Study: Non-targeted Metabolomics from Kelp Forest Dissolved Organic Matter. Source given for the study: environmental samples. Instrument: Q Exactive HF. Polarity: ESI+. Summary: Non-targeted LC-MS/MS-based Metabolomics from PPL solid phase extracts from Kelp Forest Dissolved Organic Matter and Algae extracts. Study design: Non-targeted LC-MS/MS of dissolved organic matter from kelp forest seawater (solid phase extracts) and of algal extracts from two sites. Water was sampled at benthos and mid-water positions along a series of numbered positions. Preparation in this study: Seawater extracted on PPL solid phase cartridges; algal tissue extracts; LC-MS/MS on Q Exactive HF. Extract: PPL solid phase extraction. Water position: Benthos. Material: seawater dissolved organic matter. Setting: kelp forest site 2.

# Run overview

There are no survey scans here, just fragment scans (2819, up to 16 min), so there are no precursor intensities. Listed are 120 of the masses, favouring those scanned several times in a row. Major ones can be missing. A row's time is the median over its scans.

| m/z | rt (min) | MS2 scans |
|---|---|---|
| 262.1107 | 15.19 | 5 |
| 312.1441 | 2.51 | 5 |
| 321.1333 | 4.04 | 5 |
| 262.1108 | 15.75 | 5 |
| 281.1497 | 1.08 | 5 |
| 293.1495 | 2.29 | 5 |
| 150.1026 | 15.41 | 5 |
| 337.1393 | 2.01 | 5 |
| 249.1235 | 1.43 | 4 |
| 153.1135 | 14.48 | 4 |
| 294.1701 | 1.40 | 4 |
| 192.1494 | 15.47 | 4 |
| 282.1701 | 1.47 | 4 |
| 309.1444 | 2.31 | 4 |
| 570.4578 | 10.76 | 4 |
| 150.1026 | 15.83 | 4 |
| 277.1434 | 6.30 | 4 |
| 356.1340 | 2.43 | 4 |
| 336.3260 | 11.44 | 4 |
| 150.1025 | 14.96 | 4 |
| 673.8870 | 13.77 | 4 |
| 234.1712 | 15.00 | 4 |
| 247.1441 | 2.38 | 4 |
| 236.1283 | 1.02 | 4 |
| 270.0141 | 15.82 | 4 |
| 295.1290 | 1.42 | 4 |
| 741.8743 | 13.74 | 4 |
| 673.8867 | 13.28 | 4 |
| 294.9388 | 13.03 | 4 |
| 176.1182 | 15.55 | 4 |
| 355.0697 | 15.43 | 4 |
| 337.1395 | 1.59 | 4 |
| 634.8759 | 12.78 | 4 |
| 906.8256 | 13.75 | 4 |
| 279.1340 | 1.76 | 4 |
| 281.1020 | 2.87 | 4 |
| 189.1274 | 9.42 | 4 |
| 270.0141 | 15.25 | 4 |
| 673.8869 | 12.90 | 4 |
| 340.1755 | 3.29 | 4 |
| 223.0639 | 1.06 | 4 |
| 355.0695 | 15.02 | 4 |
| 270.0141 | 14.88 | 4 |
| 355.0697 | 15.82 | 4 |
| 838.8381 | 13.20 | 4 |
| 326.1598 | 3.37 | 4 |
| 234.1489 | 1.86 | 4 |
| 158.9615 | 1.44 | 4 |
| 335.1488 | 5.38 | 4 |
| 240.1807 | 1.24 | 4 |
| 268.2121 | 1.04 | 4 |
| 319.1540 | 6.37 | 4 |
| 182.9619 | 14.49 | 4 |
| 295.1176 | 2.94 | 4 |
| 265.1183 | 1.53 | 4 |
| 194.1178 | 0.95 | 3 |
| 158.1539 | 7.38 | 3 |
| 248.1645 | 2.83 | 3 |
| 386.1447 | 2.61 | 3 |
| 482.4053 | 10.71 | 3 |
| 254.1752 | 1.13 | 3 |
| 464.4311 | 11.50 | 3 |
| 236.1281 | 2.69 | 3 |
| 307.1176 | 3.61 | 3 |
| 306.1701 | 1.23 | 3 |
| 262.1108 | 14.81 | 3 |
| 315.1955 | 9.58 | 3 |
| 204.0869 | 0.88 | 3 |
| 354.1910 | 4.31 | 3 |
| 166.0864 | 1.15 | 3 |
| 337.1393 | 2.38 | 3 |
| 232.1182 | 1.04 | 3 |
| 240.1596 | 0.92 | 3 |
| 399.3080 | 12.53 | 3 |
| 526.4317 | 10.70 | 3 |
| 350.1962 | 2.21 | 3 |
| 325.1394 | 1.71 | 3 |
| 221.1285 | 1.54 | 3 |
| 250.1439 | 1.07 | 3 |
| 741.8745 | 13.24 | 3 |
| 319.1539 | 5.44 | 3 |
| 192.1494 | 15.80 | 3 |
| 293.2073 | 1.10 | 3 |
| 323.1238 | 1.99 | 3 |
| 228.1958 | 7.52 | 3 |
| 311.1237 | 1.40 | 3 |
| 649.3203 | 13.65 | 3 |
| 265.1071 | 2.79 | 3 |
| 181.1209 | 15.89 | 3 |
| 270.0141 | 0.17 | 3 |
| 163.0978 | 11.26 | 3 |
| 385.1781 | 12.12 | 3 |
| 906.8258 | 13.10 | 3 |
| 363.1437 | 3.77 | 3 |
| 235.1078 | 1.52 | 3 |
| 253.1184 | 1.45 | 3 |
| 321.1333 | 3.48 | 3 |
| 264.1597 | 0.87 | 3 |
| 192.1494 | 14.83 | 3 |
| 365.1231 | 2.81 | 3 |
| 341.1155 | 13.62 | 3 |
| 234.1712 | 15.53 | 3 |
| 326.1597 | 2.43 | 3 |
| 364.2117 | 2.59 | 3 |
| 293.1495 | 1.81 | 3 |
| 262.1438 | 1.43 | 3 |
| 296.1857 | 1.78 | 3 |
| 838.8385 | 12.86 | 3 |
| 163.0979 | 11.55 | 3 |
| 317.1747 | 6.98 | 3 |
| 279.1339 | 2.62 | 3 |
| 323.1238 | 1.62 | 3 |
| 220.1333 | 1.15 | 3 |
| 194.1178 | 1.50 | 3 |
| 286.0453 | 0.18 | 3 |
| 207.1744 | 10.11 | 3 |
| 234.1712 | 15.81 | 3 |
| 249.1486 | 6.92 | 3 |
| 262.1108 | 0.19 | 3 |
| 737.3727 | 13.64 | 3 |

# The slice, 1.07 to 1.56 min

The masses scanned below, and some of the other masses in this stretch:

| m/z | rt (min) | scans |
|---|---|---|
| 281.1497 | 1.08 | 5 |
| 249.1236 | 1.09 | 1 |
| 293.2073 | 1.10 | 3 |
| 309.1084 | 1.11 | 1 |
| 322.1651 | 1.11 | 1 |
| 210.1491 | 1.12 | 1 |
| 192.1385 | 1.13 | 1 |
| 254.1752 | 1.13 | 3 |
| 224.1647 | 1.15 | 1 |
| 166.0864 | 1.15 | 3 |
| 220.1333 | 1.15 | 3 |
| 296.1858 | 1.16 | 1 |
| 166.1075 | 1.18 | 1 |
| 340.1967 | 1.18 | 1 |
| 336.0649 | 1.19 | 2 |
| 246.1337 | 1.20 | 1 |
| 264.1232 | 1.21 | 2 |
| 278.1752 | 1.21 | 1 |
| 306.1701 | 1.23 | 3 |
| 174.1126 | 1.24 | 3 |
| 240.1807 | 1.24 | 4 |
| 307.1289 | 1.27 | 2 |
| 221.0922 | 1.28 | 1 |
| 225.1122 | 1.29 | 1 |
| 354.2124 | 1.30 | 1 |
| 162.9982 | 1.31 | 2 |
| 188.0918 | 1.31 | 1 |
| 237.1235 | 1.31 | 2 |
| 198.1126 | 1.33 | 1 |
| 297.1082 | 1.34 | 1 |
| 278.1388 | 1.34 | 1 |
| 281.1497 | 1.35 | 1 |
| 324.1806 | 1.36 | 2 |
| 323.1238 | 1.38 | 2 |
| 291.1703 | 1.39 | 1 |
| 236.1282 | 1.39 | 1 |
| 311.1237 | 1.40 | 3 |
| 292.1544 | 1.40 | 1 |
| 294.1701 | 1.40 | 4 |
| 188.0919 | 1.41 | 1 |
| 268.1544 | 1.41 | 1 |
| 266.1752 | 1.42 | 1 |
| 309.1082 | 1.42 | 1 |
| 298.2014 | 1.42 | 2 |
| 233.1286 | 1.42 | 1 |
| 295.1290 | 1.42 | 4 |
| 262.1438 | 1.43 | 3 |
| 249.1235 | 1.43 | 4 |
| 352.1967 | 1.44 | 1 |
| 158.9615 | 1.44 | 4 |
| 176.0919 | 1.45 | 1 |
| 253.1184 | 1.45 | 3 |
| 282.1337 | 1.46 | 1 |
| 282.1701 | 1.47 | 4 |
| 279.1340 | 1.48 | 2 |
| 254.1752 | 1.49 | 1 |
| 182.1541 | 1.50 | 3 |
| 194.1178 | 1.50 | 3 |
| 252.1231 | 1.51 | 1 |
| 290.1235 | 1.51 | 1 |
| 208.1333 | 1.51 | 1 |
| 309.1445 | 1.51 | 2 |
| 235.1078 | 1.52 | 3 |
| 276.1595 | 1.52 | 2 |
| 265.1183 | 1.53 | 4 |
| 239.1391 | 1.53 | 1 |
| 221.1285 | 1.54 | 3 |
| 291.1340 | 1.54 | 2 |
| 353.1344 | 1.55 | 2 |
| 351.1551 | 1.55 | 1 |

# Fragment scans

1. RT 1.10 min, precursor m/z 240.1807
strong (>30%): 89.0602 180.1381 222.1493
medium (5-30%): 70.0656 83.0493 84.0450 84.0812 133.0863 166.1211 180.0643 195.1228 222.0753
The ion is C10H26NO5+. A better scan would help confirm this.

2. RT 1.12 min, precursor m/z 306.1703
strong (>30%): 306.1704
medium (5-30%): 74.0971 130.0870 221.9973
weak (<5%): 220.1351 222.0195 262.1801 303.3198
Tentative composition C17H24NO4+. A better scan would help confirm this. Confidence 0.79.
Annotated peaks: 306.1704 = C17H24NO4+ precursor | 262.1801 = C16H24NO2+ loss of CO2 | 130.0870 = C6H12NO2+ | 74.0971 = C4H12N+

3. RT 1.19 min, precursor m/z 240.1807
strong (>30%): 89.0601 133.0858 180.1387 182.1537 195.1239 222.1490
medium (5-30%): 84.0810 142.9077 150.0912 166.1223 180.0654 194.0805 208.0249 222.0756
The ion is C10H26NO5+. A better scan would help confirm this.

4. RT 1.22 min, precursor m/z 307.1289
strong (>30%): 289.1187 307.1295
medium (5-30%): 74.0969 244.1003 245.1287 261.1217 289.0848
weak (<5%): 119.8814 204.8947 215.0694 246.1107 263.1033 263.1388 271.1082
Ion C15H19N2O5+, likely [M+H]+ of C15H18N2O5; structure open. A better scan would help confirm this. Confidence 0.74.
Annotated peaks: 307.1295 = C15H19N2O5+ precursor | 289.1187 = C15H17N2O4+ loss of H2O | 271.1082 = C15H15N2O3+ loss of 2 H2O | 263.1388 = C14H19N2O3+ loss of CO2 | 263.1033 = C13H15N2O4+ loss of C2H4O | 245.1287 = C14H17N2O2+ loss of CH2O3 | 74.0969 = C4H12N+

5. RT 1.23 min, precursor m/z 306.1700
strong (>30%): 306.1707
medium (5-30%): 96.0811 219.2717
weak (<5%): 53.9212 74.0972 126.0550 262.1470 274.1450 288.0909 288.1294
The ion is C17H24NO4+. A better scan would help confirm this.

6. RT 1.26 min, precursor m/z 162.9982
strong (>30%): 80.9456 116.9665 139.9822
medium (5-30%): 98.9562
Reads as inorganic or metal-containing ion. Confidence 0.80.

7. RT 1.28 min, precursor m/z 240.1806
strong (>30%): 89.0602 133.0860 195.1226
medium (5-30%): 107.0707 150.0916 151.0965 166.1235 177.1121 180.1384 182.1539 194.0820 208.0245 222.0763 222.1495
Tentative composition C10H26NO5+. Confidence 0.55.
Annotated peaks: 195.1226 = C8H19O5+ loss of C2H7N | 177.1121 = C8H17O4+ | 107.0707 = C4H11O3+ | 89.0602 = C4H9O2+
Possible structures for C10H22O5 [M+NH4]+ (probability): 0.23 3,6,9,12-Tetraoxatetradecan-1-ol, CCOCCOCCOCCOCCO | 0.77 not listed

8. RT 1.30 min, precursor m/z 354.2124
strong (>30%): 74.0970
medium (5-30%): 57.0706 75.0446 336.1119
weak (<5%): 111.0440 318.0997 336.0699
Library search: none. Ranked ion formulas (unconfirmed): C15H32NO8+, score 0.73. Assuming C15H32NO8+: peaks explained: 111.0440 C6H7O2+, 75.0446 C3H7O2+, 57.0706 C4H9+.

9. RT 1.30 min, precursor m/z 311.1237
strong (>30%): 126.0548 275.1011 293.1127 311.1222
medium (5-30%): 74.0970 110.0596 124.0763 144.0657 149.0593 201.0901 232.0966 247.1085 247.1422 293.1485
Ion C14H19N2O6+, likely [M+H]+ of C14H18N2O6; structure open.

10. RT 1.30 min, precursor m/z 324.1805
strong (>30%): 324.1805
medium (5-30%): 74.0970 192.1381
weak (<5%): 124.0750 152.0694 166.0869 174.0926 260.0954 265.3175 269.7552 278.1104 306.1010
Tentative composition C17H26NO5+. A better scan would help confirm this.

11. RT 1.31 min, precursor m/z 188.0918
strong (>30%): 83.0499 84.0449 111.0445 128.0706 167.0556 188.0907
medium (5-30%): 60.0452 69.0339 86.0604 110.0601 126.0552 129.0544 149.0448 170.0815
The ion is C8H14NO4+. Confidence 1.00.
Annotated peaks: 188.0907 = C8H14NO4+ precursor | 170.0815 = C8H12NO3+ loss of H2O | 129.0544 = C6H9O3+ loss of C2H5NO | 128.0706 = C6H10NO2+ loss of C2H4O2 | 126.0552 = C6H8NO2+ loss of C2H6O2 | 111.0445 = C6H7O2+ loss of C2H7NO2 | 110.0601 = C6H8NO+ loss of C2H6O3 | 86.0604 = C4H8NO+ | 84.0449 = C4H6NO+ | 83.0499 = C5H7O+ | 69.0339 = C4H5O+ | 60.0452 = C2H6NO+

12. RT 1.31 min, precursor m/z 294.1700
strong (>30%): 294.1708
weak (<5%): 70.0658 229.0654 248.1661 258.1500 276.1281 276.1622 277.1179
Tentative composition C16H24NO4+.

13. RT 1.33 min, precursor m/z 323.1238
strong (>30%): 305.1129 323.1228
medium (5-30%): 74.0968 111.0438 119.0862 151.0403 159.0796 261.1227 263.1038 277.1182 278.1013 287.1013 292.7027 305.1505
Ion C15H19N2O6+, likely [M+H]+ of C15H18N2O6; structure open.

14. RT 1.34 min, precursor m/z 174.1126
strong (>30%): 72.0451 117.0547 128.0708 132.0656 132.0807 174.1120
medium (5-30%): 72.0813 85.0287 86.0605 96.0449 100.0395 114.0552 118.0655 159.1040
Ion C8H16NO3+, likely [M+H]+ of C8H15NO3; structure open. Confidence 0.84.
Annotated peaks: 174.1120 = C8H16NO3+ precursor | 132.0656 = C5H10NO3+ loss of C3H6 | 128.0708 = C6H10NO2+ loss of C2H6O | 117.0547 = C5H9O3+ loss of C3H7N | 114.0552 = C5H8NO2+ loss of C3H8O | 100.0395 = C4H6NO2+ loss of C4H10O | 96.0449 = C5H6NO+ | 86.0605 = C4H8NO+ loss of C4H8O2 | 85.0287 = C4H5O2+ loss of C4H11NO | 72.0813 = C4H10N+ | 72.0451 = C3H6NO+

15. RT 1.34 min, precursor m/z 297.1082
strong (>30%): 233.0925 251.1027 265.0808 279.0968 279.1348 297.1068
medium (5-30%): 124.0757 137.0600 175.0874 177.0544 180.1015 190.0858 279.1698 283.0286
Tentative composition C13H17N2O6+. This spectrum alone may not be enough to confirm it.

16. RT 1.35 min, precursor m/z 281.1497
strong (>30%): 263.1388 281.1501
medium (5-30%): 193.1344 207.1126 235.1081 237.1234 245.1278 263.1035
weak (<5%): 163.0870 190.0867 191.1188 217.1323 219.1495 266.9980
Ion C14H21N2O4+, likely [M+H]+ of C14H20N2O4; structure open. Confidence 0.78.
Annotated peaks: 281.1501 = C14H21N2O4+ precursor | 263.1388 = C14H19N2O3+ loss of H2O | 237.1234 = C12H17N2O3+ loss of C2H4O | 235.1081 = C12H15N2O3+ loss of C2H6O | 219.1495 = C13H19N2O+ loss of CH2O3 | 207.1126 = C11H15N2O2+ loss of C3H6O2 | 193.1344 = C11H17N2O+ loss of C3H4O3 | 191.1188 = C11H15N2O+ loss of C3H6O3 | 190.0867 = C11H12NO2+ loss of C3H9NO2 | 163.0870 = C9H11N2O+

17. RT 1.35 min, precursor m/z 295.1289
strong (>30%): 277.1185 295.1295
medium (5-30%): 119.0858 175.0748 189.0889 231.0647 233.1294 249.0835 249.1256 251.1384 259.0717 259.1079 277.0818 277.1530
The ion is C14H19N2O5+. A better scan would help confirm this.

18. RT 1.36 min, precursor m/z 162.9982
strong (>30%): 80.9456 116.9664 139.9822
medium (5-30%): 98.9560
Reads as inorganic or metal-containing ion. Confidence 0.80.

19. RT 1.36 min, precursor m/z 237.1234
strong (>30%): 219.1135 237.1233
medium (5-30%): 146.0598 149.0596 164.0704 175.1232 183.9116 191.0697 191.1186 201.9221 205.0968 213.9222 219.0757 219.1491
Tentative composition C12H17N2O3+. Confidence 0.88.
Annotated peaks: 237.1233 = C12H17N2O3+ precursor | 219.1135 = C12H15N2O2+ loss of H2O | 205.0968 = C11H13N2O2+ loss of CH4O | 191.1186 = C11H15N2O+ loss of CH2O2 | 175.1232 = C11H15N2+ loss of CH2O3 | 164.0704 = C9H10NO2+ loss of C3H7NO | 149.0596 = C9H9O2+ loss of C3H8N2O | 146.0598 = C9H8NO+ loss of C3H9NO2
Possible structures for C12H16N2O3 [M+H]+ (probability): 0.47 Cyclobarbital, CCC1(C2=CCCCC2)C(=O)NC(=O)NC1=O | 0.53 not listed

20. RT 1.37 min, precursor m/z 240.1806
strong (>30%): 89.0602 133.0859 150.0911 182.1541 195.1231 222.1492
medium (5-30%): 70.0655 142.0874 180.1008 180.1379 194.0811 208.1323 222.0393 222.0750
Tentative composition C10H26NO5+.

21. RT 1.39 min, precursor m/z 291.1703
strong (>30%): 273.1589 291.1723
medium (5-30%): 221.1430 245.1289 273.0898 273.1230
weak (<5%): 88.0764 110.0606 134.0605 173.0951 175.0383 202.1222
The ion is C16H23N2O3+. Another ion of the same compound would help confirm this.

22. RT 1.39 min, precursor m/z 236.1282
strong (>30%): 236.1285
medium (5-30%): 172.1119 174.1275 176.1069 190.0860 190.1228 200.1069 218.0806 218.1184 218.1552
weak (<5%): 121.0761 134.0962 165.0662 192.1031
Ion C13H18NO3+, likely [M+H]+ of C13H17NO3; structure open. Confidence 0.90.
Annotated peaks: 236.1285 = C13H18NO3+ precursor | 218.1184 = C13H16NO2+ loss of H2O | 200.1069 = C13H14NO+ loss of 2 H2O | 192.1031 = C11H14NO2+ loss of C2H4O | 190.1228 = C12H16NO+ loss of CH2O2 | 190.0860 = C11H12NO2+ loss of C2H6O | 176.1069 = C11H14NO+ loss of C2H4O2 | 174.1275 = C12H16N+ loss of CH2O3 | 172.1119 = C12H14N+ loss of CH2O2 + H2O | 134.0962 = C9H12N+
Possible structures for C13H17NO3 [M+H]+ (probability): 0.08 Virosine B, O=C1C=C2CC3C(O)CC2(O1)C1CCCCN31 | 0.04 O=C1C=C2CC(O)C3CC2(O1)C1CCCCN31 | 0.88 not listed

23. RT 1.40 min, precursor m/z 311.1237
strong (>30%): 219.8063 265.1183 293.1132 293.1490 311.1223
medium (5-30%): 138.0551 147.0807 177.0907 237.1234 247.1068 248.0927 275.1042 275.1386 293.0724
Tentative composition C14H19N2O6+. A better scan would help confirm this. Confidence 0.90.
Annotated peaks: 311.1223 = C14H19N2O6+ precursor | 293.1132 = C14H17N2O5+ loss of H2O | 275.1042 = C14H15N2O4+ loss of 2 H2O | 265.1183 = C13H17N2O4+ loss of CH2O2 | 248.0927 = C13H14NO4+ loss of CH5NO2 | 237.1234 = C12H17N2O3+ loss of C2H2O3 | 177.0907 = C11H13O2+ | 147.0807 = C10H11O+ | 138.0551 = C7H8NO2+

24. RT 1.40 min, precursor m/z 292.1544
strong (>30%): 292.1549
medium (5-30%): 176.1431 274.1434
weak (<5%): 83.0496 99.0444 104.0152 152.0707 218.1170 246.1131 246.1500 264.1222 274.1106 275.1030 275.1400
Ion C16H22NO4+, likely [M+H]+ of C16H21NO4; structure open.

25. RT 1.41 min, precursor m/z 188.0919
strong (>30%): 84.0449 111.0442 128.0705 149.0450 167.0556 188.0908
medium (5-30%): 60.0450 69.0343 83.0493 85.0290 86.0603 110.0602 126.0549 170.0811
The ion is C8H14NO4+. Confidence 1.00. Likely class: Organooxygen compounds.
Annotated peaks: 188.0908 = C8H14NO4+ precursor | 170.0811 = C8H12NO3+ loss of H2O | 128.0705 = C6H10NO2+ loss of C2H4O2 | 126.0549 = C6H8NO2+ loss of C2H6O2 | 111.0442 = C6H7O2+ loss of C2H7NO2 | 110.0602 = C6H8NO+ loss of C2H6O3 | 86.0603 = C4H8NO+ | 85.0290 = C4H5O2+ | 84.0449 = C4H6NO+ | 83.0493 = C5H7O+ | 69.0343 = C4H5O+ | 60.0450 = C2H6NO+

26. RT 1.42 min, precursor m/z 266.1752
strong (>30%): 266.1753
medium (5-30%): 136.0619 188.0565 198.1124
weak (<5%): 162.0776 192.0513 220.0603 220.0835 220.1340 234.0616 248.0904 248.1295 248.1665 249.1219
The ion is C15H24NO3+. A better scan would help confirm this.

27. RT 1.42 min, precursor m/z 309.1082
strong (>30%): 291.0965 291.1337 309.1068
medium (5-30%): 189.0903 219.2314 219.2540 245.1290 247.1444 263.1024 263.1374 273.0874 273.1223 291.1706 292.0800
Tentative composition C14H17N2O6+. A better scan would help confirm this.

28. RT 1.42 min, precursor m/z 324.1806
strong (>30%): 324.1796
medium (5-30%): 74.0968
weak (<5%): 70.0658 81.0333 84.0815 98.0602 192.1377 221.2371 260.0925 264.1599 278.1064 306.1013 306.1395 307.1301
Tentative composition C17H26NO5+. Another ion of the same compound would help confirm this.

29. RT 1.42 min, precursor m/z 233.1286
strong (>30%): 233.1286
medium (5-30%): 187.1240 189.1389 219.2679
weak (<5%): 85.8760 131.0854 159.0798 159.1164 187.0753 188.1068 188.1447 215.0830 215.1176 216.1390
Ion C13H17N2O2+, likely [M+H]+ of C13H16N2O2; structure open. Confidence 0.72.
Annotated peaks: 233.1286 = C13H17N2O2+ precursor | 215.1176 = C13H15N2O+ loss of H2O | 189.1389 = C12H17N2+ loss of CO2 | 188.1068 = C12H14NO+ loss of CH3NO | 187.1240 = C12H15N2+ loss of CH2O2 | 187.0753 = C12H11O2+ loss of CH6N2 | 159.1164 = C12H15+ loss of CH2N2O2 | 131.0854 = C10H11+

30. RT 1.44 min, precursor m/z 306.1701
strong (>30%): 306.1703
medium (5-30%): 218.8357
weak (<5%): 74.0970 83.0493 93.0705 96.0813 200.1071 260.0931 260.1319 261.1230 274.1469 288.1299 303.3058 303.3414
Tentative composition C17H24NO4+. A better scan would help confirm this.

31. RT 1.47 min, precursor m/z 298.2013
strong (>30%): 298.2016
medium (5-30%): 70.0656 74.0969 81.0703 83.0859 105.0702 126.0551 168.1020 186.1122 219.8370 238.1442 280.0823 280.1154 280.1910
Ion C16H28NO4+, likely [M+H]+ of C16H27NO4; structure open. Confidence 0.85.
Annotated peaks: 298.2016 = C16H28NO4+ precursor | 280.1910 = C16H26NO3+ loss of H2O | 238.1442 = C13H20NO3+ loss of C3H8O | 186.1122 = C9H16NO3+ | 168.1020 = C9H14NO2+ | 126.0551 = C6H8NO2+ | 105.0702 = C8H9+ | 83.0859 = C6H11+ | 81.0703 = C6H9+ | 74.0969 = C4H12N+ | 70.0656 = C4H8N+
Possible structures for C16H27NO4 [M+H]+ (probability): 0.16 3-oxo-C12 homoserine lactone, CCCCCCCCCC(=O)CC(=O)NC1CCOC1=O | 0.07 penicillenol A2, CCCCCCC(C)C(O)=C1C(=O)C(C(C)O)N(C)C1=O | 0.06 CCCCCCCCCC(O)=C1C(=O)NC(CCO)C1=O | 0.71 not listed

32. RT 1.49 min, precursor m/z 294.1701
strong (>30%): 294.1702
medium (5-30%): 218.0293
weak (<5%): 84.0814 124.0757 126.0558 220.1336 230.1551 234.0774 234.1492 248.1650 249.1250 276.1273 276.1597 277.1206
Tentative composition C16H24NO4+. Confidence 0.81.
Annotated peaks: 294.1702 = C16H24NO4+ precursor | 276.1597 = C16H22NO3+ loss of H2O | 248.1650 = C15H22NO2+ loss of CH2O2 | 234.1492 = C14H20NO2+ loss of C2H4O2 | 230.1551 = C15H20NO+ loss of CH2O2 + H2O | 220.1336 = C13H18NO2+ loss of C3H6O2 | 126.0558 = C6H8NO2+ | 124.0757 = C7H10NO+ | 84.0814 = C5H10N+

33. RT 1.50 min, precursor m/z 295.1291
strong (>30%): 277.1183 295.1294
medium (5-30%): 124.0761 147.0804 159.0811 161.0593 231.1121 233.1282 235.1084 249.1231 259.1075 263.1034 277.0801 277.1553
Tentative composition C14H19N2O5+. Confidence 0.87.
Annotated peaks: 295.1294 = C14H19N2O5+ precursor | 277.1183 = C14H17N2O4+ loss of H2O | 263.1034 = C13H15N2O4+ loss of CH4O | 259.1075 = C14H15N2O3+ loss of 2 H2O | 249.1231 = C13H17N2O3+ loss of CH2O2 | 235.1084 = C12H15N2O3+ loss of C2H4O2 | 233.1282 = C13H17N2O2+ loss of CH2O3 | 161.0593 = C10H9O2+ | 159.0811 = C11H11O+ | 147.0804 = C10H11O+ | 124.0761 = C7H10NO+

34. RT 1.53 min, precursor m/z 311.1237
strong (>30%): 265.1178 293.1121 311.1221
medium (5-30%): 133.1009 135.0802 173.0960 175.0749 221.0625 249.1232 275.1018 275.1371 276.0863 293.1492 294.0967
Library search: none. No formula scored well. Losses from the precursor: H2O + NH3 to 276.0863, CH2O2 to 265.1178.

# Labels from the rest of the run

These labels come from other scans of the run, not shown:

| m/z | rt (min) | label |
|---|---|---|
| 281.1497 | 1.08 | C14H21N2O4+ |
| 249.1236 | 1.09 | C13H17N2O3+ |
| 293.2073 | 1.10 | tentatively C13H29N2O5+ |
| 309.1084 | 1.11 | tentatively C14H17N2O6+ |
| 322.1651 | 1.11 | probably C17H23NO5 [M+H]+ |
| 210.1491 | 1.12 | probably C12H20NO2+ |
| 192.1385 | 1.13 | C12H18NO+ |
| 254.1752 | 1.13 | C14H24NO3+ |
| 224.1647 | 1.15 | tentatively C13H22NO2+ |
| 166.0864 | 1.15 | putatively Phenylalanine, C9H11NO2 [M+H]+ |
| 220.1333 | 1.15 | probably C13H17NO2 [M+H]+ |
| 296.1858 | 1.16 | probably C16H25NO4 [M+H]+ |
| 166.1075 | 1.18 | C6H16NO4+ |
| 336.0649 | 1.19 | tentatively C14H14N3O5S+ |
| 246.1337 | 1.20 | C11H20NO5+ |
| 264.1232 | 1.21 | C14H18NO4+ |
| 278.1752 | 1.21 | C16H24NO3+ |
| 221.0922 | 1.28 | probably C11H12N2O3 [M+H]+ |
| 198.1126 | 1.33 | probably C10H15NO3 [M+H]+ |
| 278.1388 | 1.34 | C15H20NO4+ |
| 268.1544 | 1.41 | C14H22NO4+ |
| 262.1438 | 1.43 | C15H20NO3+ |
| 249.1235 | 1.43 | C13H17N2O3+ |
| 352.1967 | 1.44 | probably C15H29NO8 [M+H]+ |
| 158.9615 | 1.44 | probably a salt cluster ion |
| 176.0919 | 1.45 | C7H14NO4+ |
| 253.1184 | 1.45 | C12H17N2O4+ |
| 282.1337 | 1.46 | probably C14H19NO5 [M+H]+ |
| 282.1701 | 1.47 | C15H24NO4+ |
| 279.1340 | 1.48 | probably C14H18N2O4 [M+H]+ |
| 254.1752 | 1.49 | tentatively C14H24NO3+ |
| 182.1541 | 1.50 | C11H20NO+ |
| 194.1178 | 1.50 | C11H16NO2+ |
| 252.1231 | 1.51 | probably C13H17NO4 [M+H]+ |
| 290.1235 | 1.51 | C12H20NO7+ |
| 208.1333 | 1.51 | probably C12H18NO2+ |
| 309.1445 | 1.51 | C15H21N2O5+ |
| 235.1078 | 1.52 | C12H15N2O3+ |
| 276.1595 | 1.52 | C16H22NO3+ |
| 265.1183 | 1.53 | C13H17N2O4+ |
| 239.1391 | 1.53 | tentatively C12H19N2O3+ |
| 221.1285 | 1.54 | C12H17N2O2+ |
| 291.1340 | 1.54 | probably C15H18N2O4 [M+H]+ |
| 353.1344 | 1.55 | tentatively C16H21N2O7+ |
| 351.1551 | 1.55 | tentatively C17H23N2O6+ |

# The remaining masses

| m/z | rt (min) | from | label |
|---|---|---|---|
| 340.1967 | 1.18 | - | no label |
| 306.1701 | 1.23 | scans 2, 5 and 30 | tentatively C17H24NO4+ |
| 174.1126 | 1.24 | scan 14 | probably C8H15NO3 [M+H]+ |
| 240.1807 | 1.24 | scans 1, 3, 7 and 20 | probably C10H26NO5+, in a PEG-type series, so probably a contaminant |
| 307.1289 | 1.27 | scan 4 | probably C15H18N2O5 [M+H]+ |
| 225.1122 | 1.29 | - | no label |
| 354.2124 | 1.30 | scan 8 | no label |
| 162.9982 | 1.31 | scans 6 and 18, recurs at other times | probably an inorganic or metal-containing ion (perhaps background, or a peak's tail) |
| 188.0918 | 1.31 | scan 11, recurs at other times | C8H14NO4+ (perhaps background, or a peak's tail) |
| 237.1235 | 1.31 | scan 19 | tentatively C12H17N2O3+ |
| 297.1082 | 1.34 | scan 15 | tentatively C13H17N2O6+ |
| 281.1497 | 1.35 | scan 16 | probably C14H20N2O4 [M+H]+ |
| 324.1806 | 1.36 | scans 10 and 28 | tentatively C17H26NO5+ |
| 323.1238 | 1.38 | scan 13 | probably C15H18N2O6 [M+H]+ |
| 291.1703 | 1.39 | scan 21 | probably C16H23N2O3+ |
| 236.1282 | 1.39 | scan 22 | probably C13H17NO3 [M+H]+ |
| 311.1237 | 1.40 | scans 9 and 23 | probably C14H18N2O6 [M+H]+ |
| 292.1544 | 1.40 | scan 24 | probably C16H21NO4 [M+H]+ |
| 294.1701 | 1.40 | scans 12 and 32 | tentatively C16H24NO4+ |
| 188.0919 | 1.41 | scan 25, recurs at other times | C8H14NO4+ (perhaps background, or a peak's tail) |
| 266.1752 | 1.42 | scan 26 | probably C15H24NO3+ |
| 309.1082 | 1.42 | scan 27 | tentatively C14H17N2O6+ |
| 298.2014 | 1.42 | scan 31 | probably C16H27NO4 [M+H]+ |
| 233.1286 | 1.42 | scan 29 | probably C13H16N2O2 [M+H]+ |
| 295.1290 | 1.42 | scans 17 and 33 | probably C14H19N2O5+ |